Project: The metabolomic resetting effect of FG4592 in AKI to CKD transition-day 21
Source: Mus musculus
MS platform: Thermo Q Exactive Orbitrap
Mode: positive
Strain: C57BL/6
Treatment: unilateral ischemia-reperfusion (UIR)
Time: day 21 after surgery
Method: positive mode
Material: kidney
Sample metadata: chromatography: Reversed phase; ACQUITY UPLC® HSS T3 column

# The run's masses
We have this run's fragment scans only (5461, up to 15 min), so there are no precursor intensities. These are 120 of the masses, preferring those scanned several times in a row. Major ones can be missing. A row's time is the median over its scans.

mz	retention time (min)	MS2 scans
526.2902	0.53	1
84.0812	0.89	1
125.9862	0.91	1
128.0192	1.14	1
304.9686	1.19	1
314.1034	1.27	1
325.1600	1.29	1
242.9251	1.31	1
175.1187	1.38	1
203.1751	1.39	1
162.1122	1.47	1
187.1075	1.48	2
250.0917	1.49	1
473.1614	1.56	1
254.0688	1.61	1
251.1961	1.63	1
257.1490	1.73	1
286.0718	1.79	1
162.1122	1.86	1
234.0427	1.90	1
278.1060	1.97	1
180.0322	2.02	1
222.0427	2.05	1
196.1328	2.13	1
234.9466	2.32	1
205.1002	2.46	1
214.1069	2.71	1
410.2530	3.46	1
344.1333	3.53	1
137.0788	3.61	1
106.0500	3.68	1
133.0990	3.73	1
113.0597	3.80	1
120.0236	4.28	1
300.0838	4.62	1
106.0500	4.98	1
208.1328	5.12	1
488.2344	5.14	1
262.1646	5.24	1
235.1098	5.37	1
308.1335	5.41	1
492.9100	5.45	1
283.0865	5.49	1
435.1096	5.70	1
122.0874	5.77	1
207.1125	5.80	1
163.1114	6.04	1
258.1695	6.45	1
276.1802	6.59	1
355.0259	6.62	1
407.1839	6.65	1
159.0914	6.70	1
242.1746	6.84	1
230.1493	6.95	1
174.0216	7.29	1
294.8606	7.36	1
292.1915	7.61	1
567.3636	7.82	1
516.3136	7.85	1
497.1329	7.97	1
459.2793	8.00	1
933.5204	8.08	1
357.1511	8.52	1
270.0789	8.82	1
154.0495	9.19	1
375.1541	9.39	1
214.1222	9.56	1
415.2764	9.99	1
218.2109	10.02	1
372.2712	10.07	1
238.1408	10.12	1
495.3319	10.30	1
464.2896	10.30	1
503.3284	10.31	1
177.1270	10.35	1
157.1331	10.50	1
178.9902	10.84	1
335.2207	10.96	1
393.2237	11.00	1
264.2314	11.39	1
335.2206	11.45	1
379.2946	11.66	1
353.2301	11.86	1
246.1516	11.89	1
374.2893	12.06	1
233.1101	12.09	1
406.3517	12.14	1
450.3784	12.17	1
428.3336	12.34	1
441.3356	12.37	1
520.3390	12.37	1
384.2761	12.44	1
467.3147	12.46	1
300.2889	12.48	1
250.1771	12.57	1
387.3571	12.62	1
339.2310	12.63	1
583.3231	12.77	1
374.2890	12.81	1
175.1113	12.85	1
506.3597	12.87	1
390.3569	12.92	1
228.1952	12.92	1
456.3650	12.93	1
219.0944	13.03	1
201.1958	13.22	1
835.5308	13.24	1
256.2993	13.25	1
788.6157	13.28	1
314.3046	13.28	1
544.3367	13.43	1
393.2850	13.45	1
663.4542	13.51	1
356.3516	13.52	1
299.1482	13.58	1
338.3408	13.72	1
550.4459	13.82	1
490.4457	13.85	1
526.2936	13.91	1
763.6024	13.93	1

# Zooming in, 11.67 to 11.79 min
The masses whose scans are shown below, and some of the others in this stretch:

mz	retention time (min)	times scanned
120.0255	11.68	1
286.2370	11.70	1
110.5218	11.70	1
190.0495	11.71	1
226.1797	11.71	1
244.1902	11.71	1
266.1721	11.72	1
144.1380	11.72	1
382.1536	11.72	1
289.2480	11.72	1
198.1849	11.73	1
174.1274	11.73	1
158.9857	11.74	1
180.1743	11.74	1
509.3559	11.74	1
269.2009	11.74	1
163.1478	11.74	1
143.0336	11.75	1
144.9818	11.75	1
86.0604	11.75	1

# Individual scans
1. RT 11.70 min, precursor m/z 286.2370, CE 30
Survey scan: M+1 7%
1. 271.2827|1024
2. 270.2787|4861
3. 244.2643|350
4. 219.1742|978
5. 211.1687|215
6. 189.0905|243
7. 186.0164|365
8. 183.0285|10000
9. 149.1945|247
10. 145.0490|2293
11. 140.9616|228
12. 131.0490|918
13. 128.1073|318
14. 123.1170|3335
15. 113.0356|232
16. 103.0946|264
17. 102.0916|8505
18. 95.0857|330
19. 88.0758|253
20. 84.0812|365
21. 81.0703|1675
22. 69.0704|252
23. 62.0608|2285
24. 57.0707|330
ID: Small ions: 123.1170 C9H15+, 102.0916 C5H12NO+, 81.0703 C6H9+.

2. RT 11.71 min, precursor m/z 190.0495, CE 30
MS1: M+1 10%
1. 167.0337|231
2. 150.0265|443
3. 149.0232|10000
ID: Tentative composition C10H8NO3+.

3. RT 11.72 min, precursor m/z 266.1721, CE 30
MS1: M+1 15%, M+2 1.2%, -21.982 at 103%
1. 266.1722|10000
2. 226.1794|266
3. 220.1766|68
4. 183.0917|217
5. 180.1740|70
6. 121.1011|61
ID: The ion is C13H25NNaO3+. Another ion of the same compound would help confirm this.

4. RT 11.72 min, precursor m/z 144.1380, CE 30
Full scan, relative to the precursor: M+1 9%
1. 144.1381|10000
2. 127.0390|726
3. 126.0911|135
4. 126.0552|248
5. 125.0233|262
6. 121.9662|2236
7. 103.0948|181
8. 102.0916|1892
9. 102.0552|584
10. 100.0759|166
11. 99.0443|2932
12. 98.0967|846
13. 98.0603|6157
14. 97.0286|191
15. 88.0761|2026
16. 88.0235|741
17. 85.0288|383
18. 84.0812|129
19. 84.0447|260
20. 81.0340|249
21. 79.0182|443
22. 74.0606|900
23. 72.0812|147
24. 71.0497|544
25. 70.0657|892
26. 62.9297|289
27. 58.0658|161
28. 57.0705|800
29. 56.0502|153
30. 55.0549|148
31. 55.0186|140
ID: Precursor loses C3H6 to 102.0916, C2H6O to 98.0967, C4H8 to 88.0761. C8H18NO+; most likely C8H17NO as [M+H]+. No structure assigned.

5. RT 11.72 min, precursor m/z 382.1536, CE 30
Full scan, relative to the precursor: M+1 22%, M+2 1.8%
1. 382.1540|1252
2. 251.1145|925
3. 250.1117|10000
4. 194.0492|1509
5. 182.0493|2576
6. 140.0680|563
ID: Precursor loses C5H8O4 to 250.1117. Likely CSc1nc(NCC=C(C)C)c2ncn(C3OC(CO)C(O)C3O)c2n1 (C16H23N5O4S, [M+H]+). Likely class: Purine nucleosides.
Chance of each structure for C16H23N5O4S [M+H]+: CSc1nc(NCC=C(C)C)c2ncn(C3OC(CO)C(O)C3O)c2n1 0.75; other 0.25

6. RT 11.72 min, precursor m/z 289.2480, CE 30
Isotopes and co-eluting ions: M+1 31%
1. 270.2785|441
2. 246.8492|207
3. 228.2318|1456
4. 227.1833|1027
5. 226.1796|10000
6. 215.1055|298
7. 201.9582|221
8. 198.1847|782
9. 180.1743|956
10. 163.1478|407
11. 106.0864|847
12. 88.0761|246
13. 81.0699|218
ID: Assigned ions: 228.2318 C14H30NO+, 226.1796 C13H24NO2+, 180.1743 C12H22N+, 106.0864 C4H12NO2+. C15H33N2O3+; most likely C15H29NO3 as [M+NH4]+. No structure assigned.
Chance of each structure for C15H29NO3 [M+NH4]+: CN(C)C(=O)CCCCCCCCCCCC(=O)O (in silico) 0.06; CCNC(=O)CCCCCCCCCCCC(=O)O (in silico) 0.05; N-Dodecanoyl-N-methylglycine, CCCCCCCCCCCC(=O)N(C)CC(=O)O 0.05; Gly-C13:0, CCCCCCCCCCCCC(=O)NCC(=O)O 0.05; other 0.79

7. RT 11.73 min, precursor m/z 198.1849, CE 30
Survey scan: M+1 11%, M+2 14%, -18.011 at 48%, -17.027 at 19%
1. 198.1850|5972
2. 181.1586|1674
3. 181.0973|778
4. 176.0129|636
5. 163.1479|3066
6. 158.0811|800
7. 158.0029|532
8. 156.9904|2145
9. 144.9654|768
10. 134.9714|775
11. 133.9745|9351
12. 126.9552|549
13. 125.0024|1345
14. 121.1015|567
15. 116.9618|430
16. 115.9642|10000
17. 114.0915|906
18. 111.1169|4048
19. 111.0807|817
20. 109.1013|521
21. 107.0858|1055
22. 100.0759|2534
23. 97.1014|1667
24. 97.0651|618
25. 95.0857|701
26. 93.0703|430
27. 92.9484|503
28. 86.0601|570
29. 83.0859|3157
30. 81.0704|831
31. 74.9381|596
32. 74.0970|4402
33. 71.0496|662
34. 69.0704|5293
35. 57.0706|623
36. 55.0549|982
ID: Precursor loses NH3 to 181.1586, H2O + NH3 to 163.1479. Assigned product ions: 111.1169 C8H15+, 74.0970 C4H12N+, 69.0704 C5H9+. Tentative composition C12H24NO+.

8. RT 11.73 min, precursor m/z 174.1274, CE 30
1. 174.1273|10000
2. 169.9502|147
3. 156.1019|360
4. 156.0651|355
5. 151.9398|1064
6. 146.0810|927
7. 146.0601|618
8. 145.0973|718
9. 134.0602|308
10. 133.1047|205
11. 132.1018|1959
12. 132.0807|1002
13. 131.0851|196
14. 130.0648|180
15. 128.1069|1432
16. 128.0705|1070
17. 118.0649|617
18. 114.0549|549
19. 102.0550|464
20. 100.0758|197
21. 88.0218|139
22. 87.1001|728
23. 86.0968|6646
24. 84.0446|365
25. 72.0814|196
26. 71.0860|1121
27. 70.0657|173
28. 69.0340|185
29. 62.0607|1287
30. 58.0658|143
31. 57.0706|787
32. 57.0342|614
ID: Tentative composition C12H16N+. The spectrum may be mixed.
Chance of each structure for C12H15N [M+H]+: 3-(2-methylpropyl)-1H-indole, CC(C)Cc1c[nH]c2ccccc12 0.13; 3-butyl-1H-indole, CCCCc1c[nH]c2ccccc12 0.06; other 0.81

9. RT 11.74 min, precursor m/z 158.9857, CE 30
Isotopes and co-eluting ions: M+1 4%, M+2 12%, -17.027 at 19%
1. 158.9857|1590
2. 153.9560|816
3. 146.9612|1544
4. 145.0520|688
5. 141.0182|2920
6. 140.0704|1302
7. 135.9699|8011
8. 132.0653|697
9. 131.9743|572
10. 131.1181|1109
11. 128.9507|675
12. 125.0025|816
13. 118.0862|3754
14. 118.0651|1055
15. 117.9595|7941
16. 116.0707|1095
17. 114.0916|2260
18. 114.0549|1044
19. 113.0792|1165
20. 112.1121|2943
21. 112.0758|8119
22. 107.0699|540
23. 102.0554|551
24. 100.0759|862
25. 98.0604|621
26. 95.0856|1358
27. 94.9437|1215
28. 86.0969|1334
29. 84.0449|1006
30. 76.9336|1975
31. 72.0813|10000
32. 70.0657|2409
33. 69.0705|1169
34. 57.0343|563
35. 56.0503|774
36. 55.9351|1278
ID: Unknown.

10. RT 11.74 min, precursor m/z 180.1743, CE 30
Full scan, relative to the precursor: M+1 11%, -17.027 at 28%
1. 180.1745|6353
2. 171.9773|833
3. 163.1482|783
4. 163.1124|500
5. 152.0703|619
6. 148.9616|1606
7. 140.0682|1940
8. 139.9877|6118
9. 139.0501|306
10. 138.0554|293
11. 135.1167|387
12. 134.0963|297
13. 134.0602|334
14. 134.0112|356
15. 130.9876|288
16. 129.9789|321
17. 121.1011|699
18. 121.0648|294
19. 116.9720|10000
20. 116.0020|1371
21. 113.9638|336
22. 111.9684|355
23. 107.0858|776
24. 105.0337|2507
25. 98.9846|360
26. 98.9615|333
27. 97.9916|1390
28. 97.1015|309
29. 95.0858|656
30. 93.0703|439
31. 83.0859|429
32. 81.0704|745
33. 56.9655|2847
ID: The ion is C12H22N+. May be an in-source fragment. Much of the strong signal is not assigned to this ion.

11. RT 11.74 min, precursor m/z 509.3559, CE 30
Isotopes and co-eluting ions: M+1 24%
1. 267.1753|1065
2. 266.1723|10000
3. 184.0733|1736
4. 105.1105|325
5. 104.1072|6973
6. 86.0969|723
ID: C26H50N2NaO6+; most likely C13H25NO3 as [2M+Na]+. No structure assigned. Another ion of the same compound would help confirm this.

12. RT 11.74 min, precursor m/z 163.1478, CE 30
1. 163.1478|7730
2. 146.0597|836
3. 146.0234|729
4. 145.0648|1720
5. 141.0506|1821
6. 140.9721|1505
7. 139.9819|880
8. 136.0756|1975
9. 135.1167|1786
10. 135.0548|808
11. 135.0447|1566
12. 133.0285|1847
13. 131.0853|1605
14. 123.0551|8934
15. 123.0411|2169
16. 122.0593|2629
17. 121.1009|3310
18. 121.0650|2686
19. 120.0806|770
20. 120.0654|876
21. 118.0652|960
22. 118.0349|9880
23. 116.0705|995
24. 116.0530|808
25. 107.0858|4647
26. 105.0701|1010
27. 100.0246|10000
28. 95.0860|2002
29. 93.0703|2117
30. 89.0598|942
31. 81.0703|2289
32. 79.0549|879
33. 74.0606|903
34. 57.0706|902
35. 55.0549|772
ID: Precursor loses C3H6 to 121.1009, C4H8 to 107.0858. The ion is C12H19+. May be an in-source fragment. The spectrum may be mixed.

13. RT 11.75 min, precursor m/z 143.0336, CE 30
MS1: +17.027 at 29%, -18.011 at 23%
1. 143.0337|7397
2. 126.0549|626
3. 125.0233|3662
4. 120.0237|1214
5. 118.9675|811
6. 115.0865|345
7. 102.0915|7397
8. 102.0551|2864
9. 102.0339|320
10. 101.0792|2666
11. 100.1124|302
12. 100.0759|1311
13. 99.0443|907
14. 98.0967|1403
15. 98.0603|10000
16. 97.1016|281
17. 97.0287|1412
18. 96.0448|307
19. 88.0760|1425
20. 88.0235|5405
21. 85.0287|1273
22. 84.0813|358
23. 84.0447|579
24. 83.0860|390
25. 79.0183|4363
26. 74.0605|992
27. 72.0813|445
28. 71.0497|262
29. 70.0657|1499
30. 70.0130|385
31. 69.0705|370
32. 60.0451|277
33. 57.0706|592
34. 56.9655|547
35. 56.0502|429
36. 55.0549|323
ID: Precursor loses H2O to 125.0233, CH2O2 to 97.0287, CH2O2 + H2O to 79.0183. Small ions: 125.0233 C6H5O3+, 99.0443 C5H7O2+, 97.0287 C5H5O2+, 85.0287 C4H5O2+, 79.0183 C5H3O+.

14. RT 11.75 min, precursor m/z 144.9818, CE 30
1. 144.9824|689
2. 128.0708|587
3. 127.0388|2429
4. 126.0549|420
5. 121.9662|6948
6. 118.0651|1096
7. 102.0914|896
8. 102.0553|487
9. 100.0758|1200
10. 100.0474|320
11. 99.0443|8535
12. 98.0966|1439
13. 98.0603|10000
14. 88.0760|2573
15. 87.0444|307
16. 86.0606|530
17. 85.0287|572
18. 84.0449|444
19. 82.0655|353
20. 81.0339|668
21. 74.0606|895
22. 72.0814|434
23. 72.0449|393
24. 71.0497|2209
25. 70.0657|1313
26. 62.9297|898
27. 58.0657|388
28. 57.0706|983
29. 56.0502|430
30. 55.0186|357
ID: Unassigned. The spectrum may be mixed.

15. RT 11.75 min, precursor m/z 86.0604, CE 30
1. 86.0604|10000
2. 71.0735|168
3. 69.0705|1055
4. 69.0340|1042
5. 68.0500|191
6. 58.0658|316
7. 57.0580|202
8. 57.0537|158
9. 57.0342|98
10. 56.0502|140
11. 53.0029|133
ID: Precursor loses NH3 to 69.0340, CO to 58.0658. Small ions: 69.0340 C4H5O+, 68.0500 C4H6N+. The spectrum may be mixed.

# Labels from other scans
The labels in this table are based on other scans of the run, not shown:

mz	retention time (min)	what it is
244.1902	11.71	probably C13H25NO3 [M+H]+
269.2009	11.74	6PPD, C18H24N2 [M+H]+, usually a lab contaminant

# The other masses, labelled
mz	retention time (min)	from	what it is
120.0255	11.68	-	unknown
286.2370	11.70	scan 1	unknown
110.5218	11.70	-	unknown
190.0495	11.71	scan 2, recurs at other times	tentatively C10H8NO3+ (perhaps background, or a peak's tail)
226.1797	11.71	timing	probably [M+H-H2O]+ of the molecule that gives 244.1902 (C13H25NO3)
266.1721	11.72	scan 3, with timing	probably [M+Na]+ of the molecule that gives 244.1902 (C13H25NO3)
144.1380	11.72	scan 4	probably C8H17NO [M+H]+
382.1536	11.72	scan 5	likely CSc1nc(NCC=C(C)C)c2ncn(C3OC(CO)C(O)C3O)c2n1, C16H23N5O4S [M+H]+
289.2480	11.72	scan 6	probably C15H29NO3 [M+NH4]+
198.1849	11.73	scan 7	tentatively C12H24NO+
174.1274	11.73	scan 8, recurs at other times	tentatively C12H16N+ (the spectrum may be mixed) (perhaps background, or a peak's tail)
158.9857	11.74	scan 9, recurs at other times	unknown (perhaps background, or a peak's tail)
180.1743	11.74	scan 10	probably C12H22N+ (the spectrum may be mixed)
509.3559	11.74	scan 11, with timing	probably [2M+Na]+ of the molecule that gives 244.1902 (C13H25NO3)
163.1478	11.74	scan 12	probably C12H19+ (the spectrum may be mixed)
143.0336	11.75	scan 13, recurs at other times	unknown (perhaps background, or a peak's tail)
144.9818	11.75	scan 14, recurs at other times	unknown (perhaps background, or a peak's tail)
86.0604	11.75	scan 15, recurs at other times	unknown (perhaps background, or a peak's tail)

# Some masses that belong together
- At 11.71 min, 4 masses probably come from one molecule, C13H25NO3: 244.1902 [M+H]+, 266.1721 [M+Na]+, 226.1797 [M+H-H2O]+ and 509.3559 [2M+Na]+.